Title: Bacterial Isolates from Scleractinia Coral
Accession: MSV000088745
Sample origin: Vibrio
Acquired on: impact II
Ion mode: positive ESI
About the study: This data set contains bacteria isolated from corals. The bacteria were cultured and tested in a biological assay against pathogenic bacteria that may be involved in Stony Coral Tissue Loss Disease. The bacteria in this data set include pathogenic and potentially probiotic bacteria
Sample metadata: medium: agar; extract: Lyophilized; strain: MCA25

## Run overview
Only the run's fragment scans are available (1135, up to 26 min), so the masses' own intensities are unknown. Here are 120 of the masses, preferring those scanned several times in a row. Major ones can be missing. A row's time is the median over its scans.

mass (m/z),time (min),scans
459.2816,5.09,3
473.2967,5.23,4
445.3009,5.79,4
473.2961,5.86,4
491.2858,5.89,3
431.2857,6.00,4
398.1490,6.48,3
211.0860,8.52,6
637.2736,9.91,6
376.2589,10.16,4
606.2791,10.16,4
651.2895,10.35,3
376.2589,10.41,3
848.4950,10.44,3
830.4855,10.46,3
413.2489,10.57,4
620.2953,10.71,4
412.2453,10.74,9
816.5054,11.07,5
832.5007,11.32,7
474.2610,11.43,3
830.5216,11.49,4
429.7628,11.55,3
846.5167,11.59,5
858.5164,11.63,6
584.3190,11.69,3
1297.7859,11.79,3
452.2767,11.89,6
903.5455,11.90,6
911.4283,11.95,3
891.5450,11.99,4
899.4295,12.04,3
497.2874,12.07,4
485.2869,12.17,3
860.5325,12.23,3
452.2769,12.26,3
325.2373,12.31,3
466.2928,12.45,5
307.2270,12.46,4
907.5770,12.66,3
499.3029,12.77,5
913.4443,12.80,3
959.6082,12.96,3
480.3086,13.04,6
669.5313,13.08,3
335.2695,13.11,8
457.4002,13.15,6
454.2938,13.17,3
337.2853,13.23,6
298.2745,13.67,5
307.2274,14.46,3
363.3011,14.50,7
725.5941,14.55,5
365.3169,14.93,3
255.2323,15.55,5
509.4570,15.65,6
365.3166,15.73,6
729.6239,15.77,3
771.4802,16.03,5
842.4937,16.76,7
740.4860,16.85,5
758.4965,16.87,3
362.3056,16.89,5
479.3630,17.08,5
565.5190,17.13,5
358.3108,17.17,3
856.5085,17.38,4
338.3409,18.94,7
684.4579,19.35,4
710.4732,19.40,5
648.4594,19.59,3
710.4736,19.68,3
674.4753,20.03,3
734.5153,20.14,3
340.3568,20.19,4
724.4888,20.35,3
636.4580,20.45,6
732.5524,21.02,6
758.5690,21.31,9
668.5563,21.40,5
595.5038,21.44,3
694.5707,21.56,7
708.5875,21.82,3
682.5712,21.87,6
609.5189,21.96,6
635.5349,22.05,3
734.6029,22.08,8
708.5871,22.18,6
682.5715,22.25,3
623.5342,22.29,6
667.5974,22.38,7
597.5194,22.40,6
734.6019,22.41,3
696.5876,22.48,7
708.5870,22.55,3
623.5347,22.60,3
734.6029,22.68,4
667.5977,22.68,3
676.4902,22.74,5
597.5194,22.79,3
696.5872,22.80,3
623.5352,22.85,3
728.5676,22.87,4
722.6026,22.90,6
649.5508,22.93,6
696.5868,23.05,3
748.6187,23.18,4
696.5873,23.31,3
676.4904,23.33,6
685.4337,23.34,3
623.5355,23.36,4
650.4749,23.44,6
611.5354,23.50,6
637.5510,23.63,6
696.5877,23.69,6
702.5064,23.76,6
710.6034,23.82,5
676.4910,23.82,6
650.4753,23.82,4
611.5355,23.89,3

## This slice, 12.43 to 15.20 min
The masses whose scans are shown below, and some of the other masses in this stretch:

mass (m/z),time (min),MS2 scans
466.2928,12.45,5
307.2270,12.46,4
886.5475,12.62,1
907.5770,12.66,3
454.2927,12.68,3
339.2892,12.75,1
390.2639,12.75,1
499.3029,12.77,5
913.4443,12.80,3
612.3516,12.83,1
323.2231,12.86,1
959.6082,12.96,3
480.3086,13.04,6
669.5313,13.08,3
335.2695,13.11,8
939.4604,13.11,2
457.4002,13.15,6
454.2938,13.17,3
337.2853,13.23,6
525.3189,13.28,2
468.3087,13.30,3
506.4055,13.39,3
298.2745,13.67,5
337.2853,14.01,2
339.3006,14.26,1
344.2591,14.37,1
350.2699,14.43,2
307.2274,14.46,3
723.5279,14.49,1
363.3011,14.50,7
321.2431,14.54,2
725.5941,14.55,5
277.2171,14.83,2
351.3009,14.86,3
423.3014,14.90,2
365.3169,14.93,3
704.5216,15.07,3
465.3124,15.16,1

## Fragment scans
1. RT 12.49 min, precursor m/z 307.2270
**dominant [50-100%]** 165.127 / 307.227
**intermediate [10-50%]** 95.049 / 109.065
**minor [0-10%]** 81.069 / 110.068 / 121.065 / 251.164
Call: Likely formula C19H30O3 ([M+H]+, ion C19H31O3+). (p = 0.75).
Candidates for C19H30O3 [M+H]+, with the chance of each:
  9-(3-methyl-5-pentylfuran-2-yl)non-8-enoic acid, CCCCCc1cc(C)c(C=CCCCCCCC(=O)O)o1 0.20
  something else 0.80
Peaks:
  81.069 C6H9+
  95.049 C6H7O+
  109.065 C7H9O+
  165.127 C11H17O+
  251.164 C15H23O3+ loss of C4H8
  307.227 C19H31O3+ precursor

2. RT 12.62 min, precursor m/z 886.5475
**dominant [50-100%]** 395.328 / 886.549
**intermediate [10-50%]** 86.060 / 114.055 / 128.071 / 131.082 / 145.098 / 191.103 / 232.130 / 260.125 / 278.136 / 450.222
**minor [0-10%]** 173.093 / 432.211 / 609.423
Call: By mass alone: 114.055 C5H8NO2+, 86.060 C4H8NO+.

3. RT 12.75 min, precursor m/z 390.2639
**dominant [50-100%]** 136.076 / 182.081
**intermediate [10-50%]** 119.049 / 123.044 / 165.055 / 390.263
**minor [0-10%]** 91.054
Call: A weak lead: FA 14:1 amide of tyrosine, C23H35NO4, [M+H]+. (p = 0.66).
Peaks:
  91.054 C7H7+
  119.049 C8H7O+
  123.044 C7H7O2+
  136.076 C8H10NO+
  165.055 C9H9O3+
  182.081 C9H12NO3+
  390.263 C23H36NO4+ precursor

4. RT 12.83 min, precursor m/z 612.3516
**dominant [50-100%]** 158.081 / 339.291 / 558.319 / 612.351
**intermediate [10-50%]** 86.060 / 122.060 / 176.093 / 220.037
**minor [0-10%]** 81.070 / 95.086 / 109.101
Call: Precursor loses 3 H2O to 558.319. By mass alone: 109.101 C8H13+, 95.086 C7H11+, 86.060 C4H8NO+, 81.070 C6H9+. Candidate ion formulas, none certain: C28H55NO11P+, score 0.25; C35H50NO8+, score 0.19.

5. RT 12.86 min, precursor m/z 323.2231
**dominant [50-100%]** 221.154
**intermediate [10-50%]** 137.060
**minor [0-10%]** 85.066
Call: Tentative composition C19H31O4+. (p = 0.51).
Candidates for C19H30O4 [M+H]+, with the chance of each:
  Rapanone, CCCCCCCCCCCCCC1=C(O)C(=O)C=C(O)C1=O 0.34
  something else 0.66
Peaks:
  85.066 C5H9O+
  137.060 C8H9O2+
  221.154 C14H21O2+

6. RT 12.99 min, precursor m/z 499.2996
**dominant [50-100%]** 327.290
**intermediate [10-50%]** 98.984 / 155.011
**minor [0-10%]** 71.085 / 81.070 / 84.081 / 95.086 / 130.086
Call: A weak lead: LPG 17:0, C23H47O9P, [M+H]+. (p = 0.93).
Peaks:
  71.085 C5H11+
  81.070 C6H9+
  95.086 C7H11+
  98.984 H4O4P+
  155.011 C3H8O5P+
  327.290 C20H39O3+

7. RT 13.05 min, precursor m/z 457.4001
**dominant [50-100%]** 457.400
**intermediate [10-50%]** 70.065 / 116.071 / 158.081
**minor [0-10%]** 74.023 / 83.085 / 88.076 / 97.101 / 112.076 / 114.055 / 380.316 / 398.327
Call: Precursor loses C3H9N to 398.327. By mass alone: 116.071 C5H10NO2+, 114.055 C5H8NO2+, 97.101 C7H13+, 88.076 C4H10NO+, 83.085 C6H11+, 74.023 C2H4NO2+, 70.065 C4H8N+. Candidate ion formulas, none certain: C26H53N2O4+, score 0.45.

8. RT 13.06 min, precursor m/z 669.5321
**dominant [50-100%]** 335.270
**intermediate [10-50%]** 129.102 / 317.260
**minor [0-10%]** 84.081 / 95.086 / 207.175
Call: Tentative composition C40H69N4O4+. (p = 0.74).
Peaks:
  84.081 C5H10N+
  129.102 C6H13N2O+
  207.175 C14H23O+
  317.260 C20H33N2O+
  335.270 C20H35N2O2+

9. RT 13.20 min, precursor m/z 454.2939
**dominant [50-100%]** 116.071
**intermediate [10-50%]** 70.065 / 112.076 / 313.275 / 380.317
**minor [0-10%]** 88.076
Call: Candidate ion formulas, none certain: C28H40NO4+, score 0.64. The first would be C28H39NO4 as [M+H]+. If C28H40NO4+: assigned ions: 116.071 C5H10NO2+, 112.076 C6H10NO+, 88.076 C4H10NO+, 70.065 C4H8N+.

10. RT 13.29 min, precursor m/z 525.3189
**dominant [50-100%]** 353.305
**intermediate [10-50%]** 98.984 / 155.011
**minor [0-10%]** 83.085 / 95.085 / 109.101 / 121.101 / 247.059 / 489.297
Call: A weak lead: LPG 19:1, C25H49O9P, [M+H]+. (p = 0.62).
Peaks:
  83.085 C6H11+
  95.085 C7H11+
  98.984 H4O4P+
  155.011 C3H8O5P+
  353.305 C22H41O3+
  489.297 C25H46O7P+ loss of 2 H2O

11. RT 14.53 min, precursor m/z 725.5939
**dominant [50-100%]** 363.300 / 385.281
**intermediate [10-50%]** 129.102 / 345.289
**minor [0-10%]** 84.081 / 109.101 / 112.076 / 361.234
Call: The ion at 363.300 would be the monomer if this is a proton-bound dimer. By mass alone: 84.081 C5H10N+. Candidate ion formulas, none certain: C42H82N2O5P+, score 0.22.

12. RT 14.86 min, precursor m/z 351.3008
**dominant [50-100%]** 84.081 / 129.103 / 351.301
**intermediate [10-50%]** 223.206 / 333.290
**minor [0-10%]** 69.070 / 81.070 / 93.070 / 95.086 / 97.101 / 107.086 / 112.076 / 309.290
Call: Likely formula C21H38N2O2 ([M+H]+, ion C21H39N2O2+). (p = 0.91).
Candidates for C21H38N2O2 [M+H]+, with the chance of each:
  CCCCCCCCCCCCC=CC(=O)NC1CCCCNC1=O (in silico) 0.20
  something else 0.80
Peaks:
  69.070 C5H9+
  81.070 C6H9+
  84.081 C5H10N+
  93.070 C7H9+
  95.086 C7H11+
  97.101 C7H13+
  107.086 C8H11+
  112.076 C6H10NO+
  129.103 C6H13N2O+
  223.206 C15H27O+
  309.290 C19H37N2O+ loss of C2H2O
  333.290 C21H37N2O+ loss of H2O
  351.301 C21H39N2O2+ precursor

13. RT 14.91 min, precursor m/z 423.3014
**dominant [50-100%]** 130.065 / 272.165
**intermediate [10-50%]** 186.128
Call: Tentative composition C27H39N2O2+. (p = 0.73).
Peaks:
  130.065 C9H8N+
  186.128 C13H16N+
  272.165 C17H22NO2+

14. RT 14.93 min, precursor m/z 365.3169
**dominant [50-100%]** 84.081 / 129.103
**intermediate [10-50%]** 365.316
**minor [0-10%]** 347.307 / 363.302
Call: Likely formula C22H40N2O2 ([M+H]+, ion C22H41N2O2+). (p = 0.77). Likely class: Carboxylic acids and derivatives.
Candidates for C22H40N2O2 [M+H]+, with the chance of each:
  CCCCCCCCCCCCCC=CC(=O)NC1CCCCNC1=O (in silico) 0.17
  something else 0.83
Peaks:
  84.081 C5H10N+
  129.103 C6H13N2O+
  365.316 C22H41N2O2+ precursor

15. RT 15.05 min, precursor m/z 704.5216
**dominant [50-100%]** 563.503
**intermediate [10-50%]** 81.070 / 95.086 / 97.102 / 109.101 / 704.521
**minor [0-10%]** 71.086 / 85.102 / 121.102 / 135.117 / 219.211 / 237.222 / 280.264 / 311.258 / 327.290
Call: [M+H]+ of PE 33:1, C38H74NO8P (rule-based lipid annotation).
Peaks:
  71.086 C5H11+
  81.070 C6H9+
  85.102 C6H13+
  95.086 C7H11+
  97.102 C7H13+
  109.101 C8H13+
  121.102 C9H13+
  135.117 C10H15+
  219.211 C16H27+
  237.222 C16H29O+
  280.264 C18H34NO+
  563.503 C36H67O4+
  704.521 C38H75NO8P+ precursor

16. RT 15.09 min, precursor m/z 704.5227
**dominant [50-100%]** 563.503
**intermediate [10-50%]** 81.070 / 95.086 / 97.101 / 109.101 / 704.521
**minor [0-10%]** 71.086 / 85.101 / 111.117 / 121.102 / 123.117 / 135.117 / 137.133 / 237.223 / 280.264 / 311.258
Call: Level 3: PE 33:1 | C38H74NO8P | [M+H]+.
Peaks:
  71.086 C5H11+
  81.070 C6H9+
  85.101 C6H13+
  95.086 C7H11+
  97.101 C7H13+
  109.101 C8H13+
  111.117 C8H15+
  121.102 C9H13+
  123.117 C9H15+
  135.117 C10H15+
  137.133 C10H17+
  237.223 C16H29O+
  280.264 C18H34NO+
  563.503 C36H67O4+
  704.521 C38H75NO8P+ precursor

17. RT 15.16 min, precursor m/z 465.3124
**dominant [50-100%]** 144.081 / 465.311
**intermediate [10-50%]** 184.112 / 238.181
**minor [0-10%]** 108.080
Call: Tentative composition C29H41N2O3+. (p = 0.81).
Peaks:
  108.080 C7H10N+
  144.081 C10H10N+
  184.112 C13H14N+
  238.181 C14H24NO2+
  465.311 C29H41N2O3+ precursor

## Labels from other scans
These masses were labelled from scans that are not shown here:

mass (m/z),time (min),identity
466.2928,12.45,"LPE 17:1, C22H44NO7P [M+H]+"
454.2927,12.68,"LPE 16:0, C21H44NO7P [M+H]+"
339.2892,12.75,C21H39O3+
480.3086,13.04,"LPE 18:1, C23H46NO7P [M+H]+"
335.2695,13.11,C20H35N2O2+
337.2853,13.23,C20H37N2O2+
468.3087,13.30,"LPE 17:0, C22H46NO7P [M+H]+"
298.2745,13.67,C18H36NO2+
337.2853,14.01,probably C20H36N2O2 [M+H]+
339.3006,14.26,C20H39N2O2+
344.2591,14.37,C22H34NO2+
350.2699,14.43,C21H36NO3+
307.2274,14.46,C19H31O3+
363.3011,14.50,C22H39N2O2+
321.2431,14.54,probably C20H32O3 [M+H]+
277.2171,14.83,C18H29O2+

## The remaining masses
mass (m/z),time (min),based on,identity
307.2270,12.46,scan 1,probably C19H30O3 [M+H]+
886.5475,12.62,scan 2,unknown
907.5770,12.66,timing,probably [2M+H]+ of the molecule that gives 454.2927 (LPE 16:0)
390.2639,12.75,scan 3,"tentatively FA 14:1 amide of tyrosine, C23H35NO4 [M+H]+"
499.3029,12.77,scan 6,"tentatively LPG 17:0, C23H47O9P [M+H]+"
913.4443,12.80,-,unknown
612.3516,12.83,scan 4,unknown
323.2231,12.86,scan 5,tentatively C19H31O4+
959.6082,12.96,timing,probably [2M+H]+ of the molecule that gives 480.3086 (LPE 18:1)
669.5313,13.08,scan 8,tentatively C40H69N4O4+
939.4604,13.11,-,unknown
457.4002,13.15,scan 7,unknown
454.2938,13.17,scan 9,unknown
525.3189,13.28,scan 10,"tentatively LPG 19:1, C25H49O9P [M+H]+"
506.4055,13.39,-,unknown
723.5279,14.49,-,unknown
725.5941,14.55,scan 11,unknown
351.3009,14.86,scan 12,probably C21H38N2O2 [M+H]+
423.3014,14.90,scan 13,tentatively C27H39N2O2+
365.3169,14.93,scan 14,probably C22H40N2O2 [M+H]+
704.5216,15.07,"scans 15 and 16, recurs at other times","PE 33:1, C38H74NO8P [M+H]+ (perhaps background, or a peak's tail)"
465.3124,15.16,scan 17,tentatively C29H41N2O3+

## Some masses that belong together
- At 12.68 min, 2 masses probably come from one molecule, LPE 16:0 (C21H44NO7P): 454.2927 [M+H]+ and 907.5770 [2M+H]+.
- At 13.04 min, 2 masses probably come from one molecule, LPE 18:1 (C23H46NO7P): 480.3086 [M+H]+ and 959.6082 [2M+H]+.